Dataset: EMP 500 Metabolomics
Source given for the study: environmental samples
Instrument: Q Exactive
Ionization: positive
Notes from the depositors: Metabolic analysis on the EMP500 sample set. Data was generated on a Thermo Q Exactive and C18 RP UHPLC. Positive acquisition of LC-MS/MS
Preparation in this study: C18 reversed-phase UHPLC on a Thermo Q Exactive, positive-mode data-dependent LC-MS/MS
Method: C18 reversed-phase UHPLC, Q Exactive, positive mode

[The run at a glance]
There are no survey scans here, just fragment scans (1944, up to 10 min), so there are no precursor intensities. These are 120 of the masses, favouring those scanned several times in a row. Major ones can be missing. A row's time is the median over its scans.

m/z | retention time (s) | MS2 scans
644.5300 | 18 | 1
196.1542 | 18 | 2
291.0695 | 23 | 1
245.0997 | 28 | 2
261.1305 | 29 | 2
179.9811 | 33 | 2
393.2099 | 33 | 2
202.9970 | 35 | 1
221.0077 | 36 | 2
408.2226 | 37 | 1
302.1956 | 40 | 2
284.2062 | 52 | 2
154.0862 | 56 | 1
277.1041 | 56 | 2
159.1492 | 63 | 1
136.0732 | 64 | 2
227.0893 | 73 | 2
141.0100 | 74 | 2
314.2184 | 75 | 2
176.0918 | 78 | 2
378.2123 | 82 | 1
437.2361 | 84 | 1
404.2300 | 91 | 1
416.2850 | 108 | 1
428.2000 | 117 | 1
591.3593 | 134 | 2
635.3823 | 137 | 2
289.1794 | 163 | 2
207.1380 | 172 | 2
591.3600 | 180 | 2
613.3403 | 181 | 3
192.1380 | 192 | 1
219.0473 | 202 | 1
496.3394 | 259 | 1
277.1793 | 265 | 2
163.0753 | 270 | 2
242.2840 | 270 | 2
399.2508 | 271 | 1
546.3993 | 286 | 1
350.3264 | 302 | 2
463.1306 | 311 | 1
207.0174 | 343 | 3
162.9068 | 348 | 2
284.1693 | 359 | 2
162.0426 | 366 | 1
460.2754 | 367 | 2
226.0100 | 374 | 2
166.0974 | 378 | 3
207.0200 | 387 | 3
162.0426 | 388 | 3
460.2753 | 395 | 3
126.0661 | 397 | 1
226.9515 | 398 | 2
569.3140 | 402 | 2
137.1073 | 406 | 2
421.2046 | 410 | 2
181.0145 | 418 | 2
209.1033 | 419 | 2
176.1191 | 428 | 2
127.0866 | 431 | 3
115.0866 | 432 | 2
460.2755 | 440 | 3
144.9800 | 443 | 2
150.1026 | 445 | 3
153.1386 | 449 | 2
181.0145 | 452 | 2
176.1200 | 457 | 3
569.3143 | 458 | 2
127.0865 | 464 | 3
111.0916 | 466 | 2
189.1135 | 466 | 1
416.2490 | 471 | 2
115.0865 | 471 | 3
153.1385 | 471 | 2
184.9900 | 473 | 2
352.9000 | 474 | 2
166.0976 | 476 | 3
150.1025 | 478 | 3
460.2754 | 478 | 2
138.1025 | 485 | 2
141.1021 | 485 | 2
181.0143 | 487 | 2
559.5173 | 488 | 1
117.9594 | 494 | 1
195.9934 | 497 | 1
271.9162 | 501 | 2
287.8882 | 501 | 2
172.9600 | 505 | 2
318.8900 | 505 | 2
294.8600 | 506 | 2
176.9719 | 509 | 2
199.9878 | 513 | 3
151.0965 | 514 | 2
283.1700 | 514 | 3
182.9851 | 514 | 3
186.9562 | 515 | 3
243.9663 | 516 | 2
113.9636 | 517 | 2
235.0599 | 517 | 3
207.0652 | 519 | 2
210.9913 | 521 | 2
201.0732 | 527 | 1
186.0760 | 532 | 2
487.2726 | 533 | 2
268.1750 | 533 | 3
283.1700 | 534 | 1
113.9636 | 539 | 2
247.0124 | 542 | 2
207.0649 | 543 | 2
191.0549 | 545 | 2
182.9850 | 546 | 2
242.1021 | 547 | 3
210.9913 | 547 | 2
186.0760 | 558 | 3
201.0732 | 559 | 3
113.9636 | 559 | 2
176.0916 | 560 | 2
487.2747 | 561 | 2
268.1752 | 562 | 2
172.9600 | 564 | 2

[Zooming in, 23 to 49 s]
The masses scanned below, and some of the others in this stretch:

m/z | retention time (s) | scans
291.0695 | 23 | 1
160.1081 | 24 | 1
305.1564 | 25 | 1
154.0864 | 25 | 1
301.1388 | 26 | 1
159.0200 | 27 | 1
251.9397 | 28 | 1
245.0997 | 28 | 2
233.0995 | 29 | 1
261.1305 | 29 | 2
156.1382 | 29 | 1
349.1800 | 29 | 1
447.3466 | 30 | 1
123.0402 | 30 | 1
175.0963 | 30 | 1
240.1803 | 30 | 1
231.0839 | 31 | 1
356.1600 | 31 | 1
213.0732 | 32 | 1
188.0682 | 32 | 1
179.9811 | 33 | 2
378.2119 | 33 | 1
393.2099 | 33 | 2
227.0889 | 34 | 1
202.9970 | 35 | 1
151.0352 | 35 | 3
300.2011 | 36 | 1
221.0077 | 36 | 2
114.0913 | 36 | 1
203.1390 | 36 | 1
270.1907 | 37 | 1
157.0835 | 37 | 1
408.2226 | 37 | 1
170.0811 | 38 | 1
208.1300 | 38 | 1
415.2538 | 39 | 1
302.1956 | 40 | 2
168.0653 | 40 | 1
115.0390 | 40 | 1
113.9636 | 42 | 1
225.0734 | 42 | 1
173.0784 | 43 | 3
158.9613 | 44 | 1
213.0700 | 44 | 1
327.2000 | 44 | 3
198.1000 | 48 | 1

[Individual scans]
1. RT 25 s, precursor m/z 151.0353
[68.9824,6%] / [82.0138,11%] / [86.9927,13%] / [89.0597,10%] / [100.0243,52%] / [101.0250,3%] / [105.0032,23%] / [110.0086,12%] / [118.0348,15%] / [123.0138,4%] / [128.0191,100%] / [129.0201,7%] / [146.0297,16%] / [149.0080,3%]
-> Likely magnesium adduct ion: MgC5H7N2O2+.

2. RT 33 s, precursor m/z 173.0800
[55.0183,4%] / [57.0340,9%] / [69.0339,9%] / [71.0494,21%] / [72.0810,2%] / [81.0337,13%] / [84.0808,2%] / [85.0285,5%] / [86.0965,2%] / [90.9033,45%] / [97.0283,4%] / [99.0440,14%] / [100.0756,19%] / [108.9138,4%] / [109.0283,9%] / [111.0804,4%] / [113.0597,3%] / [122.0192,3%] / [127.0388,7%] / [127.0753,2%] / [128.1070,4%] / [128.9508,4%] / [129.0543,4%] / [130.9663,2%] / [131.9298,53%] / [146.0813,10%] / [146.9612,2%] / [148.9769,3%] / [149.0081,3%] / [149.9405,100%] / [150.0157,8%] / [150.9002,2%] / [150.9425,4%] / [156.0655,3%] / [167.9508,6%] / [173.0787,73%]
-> Small ions: 127.0388 C6H7O3+, 100.0756 C5H10NO+, 99.0440 C5H7O2+, 81.0337 C5H5O+, 71.0494 C4H7O+, 69.0339 C4H5O+, 57.0340 C3H5O+.

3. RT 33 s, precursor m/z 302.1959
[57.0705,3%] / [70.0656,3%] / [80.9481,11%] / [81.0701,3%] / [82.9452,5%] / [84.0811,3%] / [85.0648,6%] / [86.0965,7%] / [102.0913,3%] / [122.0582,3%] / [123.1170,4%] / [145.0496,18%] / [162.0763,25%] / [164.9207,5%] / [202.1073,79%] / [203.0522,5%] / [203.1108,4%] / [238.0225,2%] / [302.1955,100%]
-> [M+H]+ of C15H27NO5, probably CC1(C)CC(O)CC(C)(C)N1CCOC(=O)CCC(=O)O.
Possible structures for C15H27NO5 [M+H]+ (probability): CC1(C)CC(O)CC(C)(C)N1CCOC(=O)CCC(=O)O (71%); none of these (29%)
Peak formulas, by exact mass: 70.0656 C4H8N+; 84.0811 C5H10N+ tetrahydropyridinium (piperidine type); 85.0648 C5H9O+; 86.0965 C5H12N+; 102.0913 C5H12NO+; 123.1170 C9H15+; 145.0496 C6H9O4+ (piece *CCOC(=O)CCC(=O)O); 162.0763 C6H12NO4+; 202.1073 C9H16NO4+; 302.1955 C15H28NO5+ (precursor)

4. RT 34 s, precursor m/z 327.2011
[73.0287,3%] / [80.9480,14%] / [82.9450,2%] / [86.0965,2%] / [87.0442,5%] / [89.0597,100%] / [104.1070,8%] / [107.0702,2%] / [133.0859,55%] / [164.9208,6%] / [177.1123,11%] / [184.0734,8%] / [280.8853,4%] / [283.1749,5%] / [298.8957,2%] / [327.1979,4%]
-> [M+H]+ of C14H30O8, probably heptaethylene glycol, OCCOCCOCCOCCOCCOCCOCCO. Likely class: Organooxygen compounds.
Possible structures for C14H30O8 [M+H]+ (probability): heptaethylene glycol, OCCOCCOCCOCCOCCOCCOCCO (72%); none of these (28%)
Peak formulas, by exact mass: 87.0442 C4H7O2+; 89.0597 C4H9O2+ (piece *CCOCCO); 177.1123 C8H17O4+ (piece *CCOCCOCCOCCO); 283.1749 C12H27O7+; 327.1979 C14H31O8+ (precursor)

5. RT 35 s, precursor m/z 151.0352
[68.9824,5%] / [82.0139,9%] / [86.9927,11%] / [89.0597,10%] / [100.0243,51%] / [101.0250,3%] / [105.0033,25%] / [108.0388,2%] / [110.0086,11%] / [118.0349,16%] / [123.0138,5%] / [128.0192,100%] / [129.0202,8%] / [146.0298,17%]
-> Likely magnesium adduct ion: MgC5H7N2O2+.

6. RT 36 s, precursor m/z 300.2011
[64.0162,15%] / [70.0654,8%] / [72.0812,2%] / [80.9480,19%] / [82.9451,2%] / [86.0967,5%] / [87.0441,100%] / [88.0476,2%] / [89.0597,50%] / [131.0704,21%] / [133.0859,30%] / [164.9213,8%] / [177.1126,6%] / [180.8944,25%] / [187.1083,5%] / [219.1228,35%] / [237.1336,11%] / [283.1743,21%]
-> [M+NH4]+ of C12H26O7, probably Hexaethylene glycol, OCCOCCOCCOCCOCCOCCO. Likely class: Organooxygen compounds.
Possible structures for C12H26O7 [M+NH4]+ (probability): Hexaethylene glycol, OCCOCCOCCOCCOCCOCCO (79%); none of these (21%)
Peak formulas, by exact mass: 87.0441 C4H7O2+; 89.0597 C4H9O2+ (piece *CCOCCO); 131.0704 C6H11O3+; 219.1228 C10H19O5+; 237.1336 C10H21O6+ (piece *OCCOCCOCCOCCOCCO); 283.1743 C12H27O7+

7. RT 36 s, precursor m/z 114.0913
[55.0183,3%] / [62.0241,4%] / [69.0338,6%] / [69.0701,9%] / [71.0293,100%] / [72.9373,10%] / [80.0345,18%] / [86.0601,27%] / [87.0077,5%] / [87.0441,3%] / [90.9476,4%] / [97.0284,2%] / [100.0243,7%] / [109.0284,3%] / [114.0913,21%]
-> Best ion formula, uncertain: C6H12NO+. Some main peaks are unassigned, so the spectrum may be mixed.

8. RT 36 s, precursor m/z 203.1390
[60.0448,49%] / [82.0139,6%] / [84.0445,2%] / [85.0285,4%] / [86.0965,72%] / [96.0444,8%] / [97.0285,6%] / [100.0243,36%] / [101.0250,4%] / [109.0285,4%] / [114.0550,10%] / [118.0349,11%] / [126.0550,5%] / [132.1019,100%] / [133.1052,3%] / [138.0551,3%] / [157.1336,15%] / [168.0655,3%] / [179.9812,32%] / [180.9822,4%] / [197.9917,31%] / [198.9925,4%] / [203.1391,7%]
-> Likely formula C9H18N2O3 ([M+H]+, ion C9H19N2O3+). Likely class: Carboxylic acids and derivatives.
Peak formulas, by exact mass: 60.0448 C2H6NO+; 86.0965 C5H12N+; 96.0444 C5H6NO+; 97.0285 C5H5O2+; 109.0285 C6H5O2+; 114.0550 C5H8NO2+; 126.0550 C6H8NO2+; 132.1019 C6H14NO2+; 157.1336 C8H17N2O+; 203.1391 C9H19N2O3+ (precursor)

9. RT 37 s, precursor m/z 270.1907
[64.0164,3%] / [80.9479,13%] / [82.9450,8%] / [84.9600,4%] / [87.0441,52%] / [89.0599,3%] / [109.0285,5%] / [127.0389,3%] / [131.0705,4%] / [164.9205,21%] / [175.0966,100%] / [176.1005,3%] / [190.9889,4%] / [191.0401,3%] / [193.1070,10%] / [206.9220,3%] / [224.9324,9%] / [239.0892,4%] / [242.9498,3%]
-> Likely formula C11H24O6 ([M+NH4]+, ion C11H28NO6+). This scan alone may not settle the call.
Peak formulas, by exact mass: 87.0441 C4H7O2+; 109.0285 C6H5O2+; 131.0705 C6H11O3+; 175.0966 C8H15O4+; 193.1070 C8H17O5+

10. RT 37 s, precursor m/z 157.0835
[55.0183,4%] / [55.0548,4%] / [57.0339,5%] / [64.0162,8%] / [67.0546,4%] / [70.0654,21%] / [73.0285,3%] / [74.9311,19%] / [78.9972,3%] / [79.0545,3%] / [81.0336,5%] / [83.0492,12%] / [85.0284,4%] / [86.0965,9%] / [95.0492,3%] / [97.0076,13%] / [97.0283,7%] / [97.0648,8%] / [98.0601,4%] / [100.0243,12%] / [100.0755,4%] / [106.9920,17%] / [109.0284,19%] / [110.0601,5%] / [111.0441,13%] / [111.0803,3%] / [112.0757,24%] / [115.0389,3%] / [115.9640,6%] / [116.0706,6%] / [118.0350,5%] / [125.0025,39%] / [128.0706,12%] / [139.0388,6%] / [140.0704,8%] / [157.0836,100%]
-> Small ions: 128.0706 C6H10NO2+, 116.0706 C5H10NO2+, 112.0757 C6H10NO+, 111.0441 C6H7O2+, 110.0601 C6H8NO+, 100.0755 C5H10NO+, 98.0601 C5H8NO+, 97.0283 C5H5O2+, 85.0284 C4H5O2+, 83.0492 C5H7O+, 81.0336 C5H5O+.

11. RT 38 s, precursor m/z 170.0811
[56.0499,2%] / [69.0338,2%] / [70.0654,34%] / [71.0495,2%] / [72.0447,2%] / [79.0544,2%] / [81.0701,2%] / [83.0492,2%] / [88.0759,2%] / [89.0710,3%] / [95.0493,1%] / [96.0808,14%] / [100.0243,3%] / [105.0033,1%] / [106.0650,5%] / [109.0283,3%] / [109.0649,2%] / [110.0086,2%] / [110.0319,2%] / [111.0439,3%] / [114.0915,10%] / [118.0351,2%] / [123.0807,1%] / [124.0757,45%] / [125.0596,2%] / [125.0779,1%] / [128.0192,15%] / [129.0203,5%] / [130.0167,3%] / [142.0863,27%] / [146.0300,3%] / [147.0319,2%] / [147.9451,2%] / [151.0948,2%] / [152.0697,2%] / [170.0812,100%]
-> The ion is C8H12NO3+.
Possible structures for C8H11NO3 [M+H]+ (probability): CC1OC(=O)C2CCCN2C1=O (13%); none of these (87%)
Peak formulas, by exact mass: 56.0499 C3H6N+; 69.0338 C4H5O+; 70.0654 C4H8N+; 79.0544 C6H7+; 83.0492 C5H7O+; 88.0759 C4H10NO+; 96.0808 C6H10N+; 106.0650 C7H8N+; 109.0283 C6H5O2+; 109.0649 C7H9O+; 111.0439 C6H7O2+; 114.0915 C6H12NO+; 124.0757 C7H10NO+; 142.0863 C7H12NO2+; 152.0697 C8H10NO2+; 170.0812 C8H12NO3+ (precursor)

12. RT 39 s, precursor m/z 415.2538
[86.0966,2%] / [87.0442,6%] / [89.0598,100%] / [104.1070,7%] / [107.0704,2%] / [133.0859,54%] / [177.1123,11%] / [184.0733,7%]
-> Level 3: C18H38O10 | [M+H]+ | Nonaethylene glycol or isomer | C(COCCOCCO)OCCOCCOCCOCCOCCOCCO. Compound class: Organic oxygen compounds / Organooxygen compounds.
Peak formulas, by exact mass: 87.0442 C4H7O2+; 89.0598 C4H9O2+; 107.0704 C4H11O3+; 177.1123 C8H17O4+

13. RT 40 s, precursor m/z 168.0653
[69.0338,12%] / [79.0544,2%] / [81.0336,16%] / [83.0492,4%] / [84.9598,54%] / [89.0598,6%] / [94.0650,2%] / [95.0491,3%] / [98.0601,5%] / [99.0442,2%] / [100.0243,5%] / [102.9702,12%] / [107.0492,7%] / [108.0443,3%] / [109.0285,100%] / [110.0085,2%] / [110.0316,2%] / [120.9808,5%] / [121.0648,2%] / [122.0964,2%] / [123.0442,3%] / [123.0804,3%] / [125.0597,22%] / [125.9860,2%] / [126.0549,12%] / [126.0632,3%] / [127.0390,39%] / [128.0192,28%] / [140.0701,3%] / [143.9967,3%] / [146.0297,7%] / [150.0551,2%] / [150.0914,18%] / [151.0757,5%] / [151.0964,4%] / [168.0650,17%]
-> The ion is C8H10NO3+.
Peak formulas, by exact mass: 69.0338 C4H5O+; 81.0336 C5H5O+; 98.0601 C5H8NO+; 107.0492 C7H7O+; 109.0285 C6H5O2+; 125.0597 C7H9O2+; 126.0549 C6H8NO2+; 127.0390 C6H7O3+; 168.0650 C8H10NO3+ (precursor)

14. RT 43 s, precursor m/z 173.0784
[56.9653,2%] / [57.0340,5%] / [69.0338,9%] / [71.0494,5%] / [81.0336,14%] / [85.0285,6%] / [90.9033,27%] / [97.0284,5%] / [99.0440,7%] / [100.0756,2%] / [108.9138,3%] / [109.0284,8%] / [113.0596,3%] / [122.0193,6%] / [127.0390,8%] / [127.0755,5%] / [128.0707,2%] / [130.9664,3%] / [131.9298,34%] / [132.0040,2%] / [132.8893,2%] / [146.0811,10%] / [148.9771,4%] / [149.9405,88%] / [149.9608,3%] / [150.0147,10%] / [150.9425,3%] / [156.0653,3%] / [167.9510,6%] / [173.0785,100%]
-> Best ion formula, uncertain: C6H14NaO4+. Some main peaks are unassigned, so the spectrum may be mixed.

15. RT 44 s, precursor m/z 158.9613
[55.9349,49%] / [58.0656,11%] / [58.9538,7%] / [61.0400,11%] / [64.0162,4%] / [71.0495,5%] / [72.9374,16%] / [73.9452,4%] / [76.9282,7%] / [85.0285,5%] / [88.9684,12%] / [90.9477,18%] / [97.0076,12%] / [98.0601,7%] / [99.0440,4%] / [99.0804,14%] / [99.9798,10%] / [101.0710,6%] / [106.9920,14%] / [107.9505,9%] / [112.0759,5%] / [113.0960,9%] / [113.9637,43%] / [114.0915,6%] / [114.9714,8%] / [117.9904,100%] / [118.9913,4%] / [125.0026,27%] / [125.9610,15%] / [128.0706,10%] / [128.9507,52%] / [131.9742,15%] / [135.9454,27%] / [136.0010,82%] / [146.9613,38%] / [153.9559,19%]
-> Likely salt cluster ion.

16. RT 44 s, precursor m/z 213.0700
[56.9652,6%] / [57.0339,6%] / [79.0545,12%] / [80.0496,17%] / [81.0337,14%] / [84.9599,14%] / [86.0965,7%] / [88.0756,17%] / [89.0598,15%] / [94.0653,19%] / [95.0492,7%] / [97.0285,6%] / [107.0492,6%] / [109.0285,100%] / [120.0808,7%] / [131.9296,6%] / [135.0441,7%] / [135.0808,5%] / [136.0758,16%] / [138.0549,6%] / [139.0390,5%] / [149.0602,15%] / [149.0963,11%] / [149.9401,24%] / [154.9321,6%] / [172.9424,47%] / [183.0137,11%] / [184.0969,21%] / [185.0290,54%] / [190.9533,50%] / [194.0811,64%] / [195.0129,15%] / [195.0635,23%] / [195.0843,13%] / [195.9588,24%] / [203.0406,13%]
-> Small ions: 138.0549 C7H8NO2+, 136.0758 C8H10NO+, 135.0808 C9H11O+, 120.0808 C8H10N+, 109.0285 C6H5O2+, 107.0492 C7H7O+, 97.0285 C5H5O2+, 95.0492 C6H7O+, 94.0653 C6H8N+, 88.0756 C4H10NO+, 86.0965 C5H12N+, 81.0337 C5H5O+, 80.0496 C5H6N+, 79.0545 C6H7+, 57.0339 C3H5O+.

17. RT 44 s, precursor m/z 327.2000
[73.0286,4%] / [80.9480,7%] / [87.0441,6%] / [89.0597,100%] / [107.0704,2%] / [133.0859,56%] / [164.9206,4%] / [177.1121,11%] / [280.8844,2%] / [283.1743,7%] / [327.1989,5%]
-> [M+H]+ of C14H30O8, probably heptaethylene glycol, OCCOCCOCCOCCOCCOCCOCCO. Likely class: Organooxygen compounds.
Possible structures for C14H30O8 [M+H]+ (probability): heptaethylene glycol, OCCOCCOCCOCCOCCOCCOCCO (73%); none of these (27%)
Peak formulas, by exact mass: 87.0441 C4H7O2+; 89.0597 C4H9O2+ (piece *CCOCCO); 177.1121 C8H17O4+ (piece *CCOCCOCCOCCO); 283.1743 C12H27O7+; 327.1989 C14H31O8+ (precursor)

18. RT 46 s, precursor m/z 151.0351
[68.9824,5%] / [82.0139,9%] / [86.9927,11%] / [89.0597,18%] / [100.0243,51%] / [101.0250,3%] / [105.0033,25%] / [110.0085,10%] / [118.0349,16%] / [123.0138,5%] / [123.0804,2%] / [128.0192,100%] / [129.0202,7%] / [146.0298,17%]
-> Likely magnesium adduct ion: MgC5H7N2O2+.

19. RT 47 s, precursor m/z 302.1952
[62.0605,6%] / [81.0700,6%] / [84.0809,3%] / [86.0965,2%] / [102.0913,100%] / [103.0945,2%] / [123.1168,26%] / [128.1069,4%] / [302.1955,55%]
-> [M+H]+ of C15H27NO5; best candidate, uncertain: CC1(C)CC(OC(=O)CCC(=O)O)CC(C)(C)N1CCO.
Possible structures for C15H27NO5 [M+H]+ (probability): CC1(C)CC(OC(=O)CCC(=O)O)CC(C)(C)N1CCO (66%); CC1(C)CC(O)CC(C)(C)N1CCOC(=O)CCC(=O)O (5%); CCON1C(C)(C)CC(OC(=O)CCC(=O)O)CC1(C)C (4%); CC(O)N1C(C)(C)CC(OC(=O)CCC(=O)O)CC1(C)C (3%); none of these (22%)
Peak formulas, by exact mass: 62.0605 C2H8NO+; 81.0700 C6H9+; 102.0913 C5H12NO+; 123.1168 C9H15+; 302.1955 C15H28NO5+ (precursor)

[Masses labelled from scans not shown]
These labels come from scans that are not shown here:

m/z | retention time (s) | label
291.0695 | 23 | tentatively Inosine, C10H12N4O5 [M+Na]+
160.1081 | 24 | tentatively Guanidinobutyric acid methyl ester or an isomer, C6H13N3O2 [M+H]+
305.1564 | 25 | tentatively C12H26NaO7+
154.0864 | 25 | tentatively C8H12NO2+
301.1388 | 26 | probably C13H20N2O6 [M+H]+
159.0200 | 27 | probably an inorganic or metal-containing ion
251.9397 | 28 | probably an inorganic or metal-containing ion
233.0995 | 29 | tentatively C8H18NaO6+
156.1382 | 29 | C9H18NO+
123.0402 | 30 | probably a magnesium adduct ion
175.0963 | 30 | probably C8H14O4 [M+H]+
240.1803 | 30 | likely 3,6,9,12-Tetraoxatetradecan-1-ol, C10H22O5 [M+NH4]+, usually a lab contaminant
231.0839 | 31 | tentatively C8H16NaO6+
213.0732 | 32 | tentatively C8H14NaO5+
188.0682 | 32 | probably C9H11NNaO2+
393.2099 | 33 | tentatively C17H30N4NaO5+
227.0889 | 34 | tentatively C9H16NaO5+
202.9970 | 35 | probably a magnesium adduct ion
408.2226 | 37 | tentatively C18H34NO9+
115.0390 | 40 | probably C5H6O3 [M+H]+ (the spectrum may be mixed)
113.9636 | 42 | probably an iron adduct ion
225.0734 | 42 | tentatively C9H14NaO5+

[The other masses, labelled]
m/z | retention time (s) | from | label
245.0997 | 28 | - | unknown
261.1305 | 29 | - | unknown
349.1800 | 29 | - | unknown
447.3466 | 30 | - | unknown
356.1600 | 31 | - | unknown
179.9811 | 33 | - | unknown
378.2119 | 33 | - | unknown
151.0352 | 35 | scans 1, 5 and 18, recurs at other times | probably a magnesium adduct ion (perhaps background, or a peak's tail)
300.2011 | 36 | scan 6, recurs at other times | likely Hexaethylene glycol, C12H26O7 [M+NH4]+, usually a lab contaminant (perhaps background, or a peak's tail)
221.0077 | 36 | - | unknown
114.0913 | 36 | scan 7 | tentatively C6H12NO+ (the spectrum may be mixed)
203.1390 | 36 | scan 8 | probably C9H18N2O3 [M+H]+
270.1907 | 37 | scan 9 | probably C11H24O6 [M+NH4]+
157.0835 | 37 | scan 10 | unknown
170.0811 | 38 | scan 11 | C8H12NO3+
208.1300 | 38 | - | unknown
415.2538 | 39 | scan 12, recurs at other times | tentatively Nonaethylene glycol or an isomer, C18H38O10 [M+H]+, usually a lab contaminant (perhaps background, or a peak's tail)
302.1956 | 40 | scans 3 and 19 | likely CC1(C)CC(O)CC(C)(C)N1CCOC(=O)CCC(=O)O, C15H27NO5 [M+H]+, usually a lab contaminant
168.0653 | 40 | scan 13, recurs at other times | C8H10NO3+ (perhaps background, or a peak's tail)
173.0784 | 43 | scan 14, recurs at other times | tentatively C6H14NaO4+ (the spectrum may be mixed) (perhaps background, or a peak's tail)
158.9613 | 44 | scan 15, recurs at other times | probably a salt cluster ion (perhaps background, or a peak's tail)
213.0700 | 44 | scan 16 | unknown
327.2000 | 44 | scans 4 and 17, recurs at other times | likely heptaethylene glycol, C14H30O8 [M+H]+, usually a lab contaminant (perhaps background, or a peak's tail)
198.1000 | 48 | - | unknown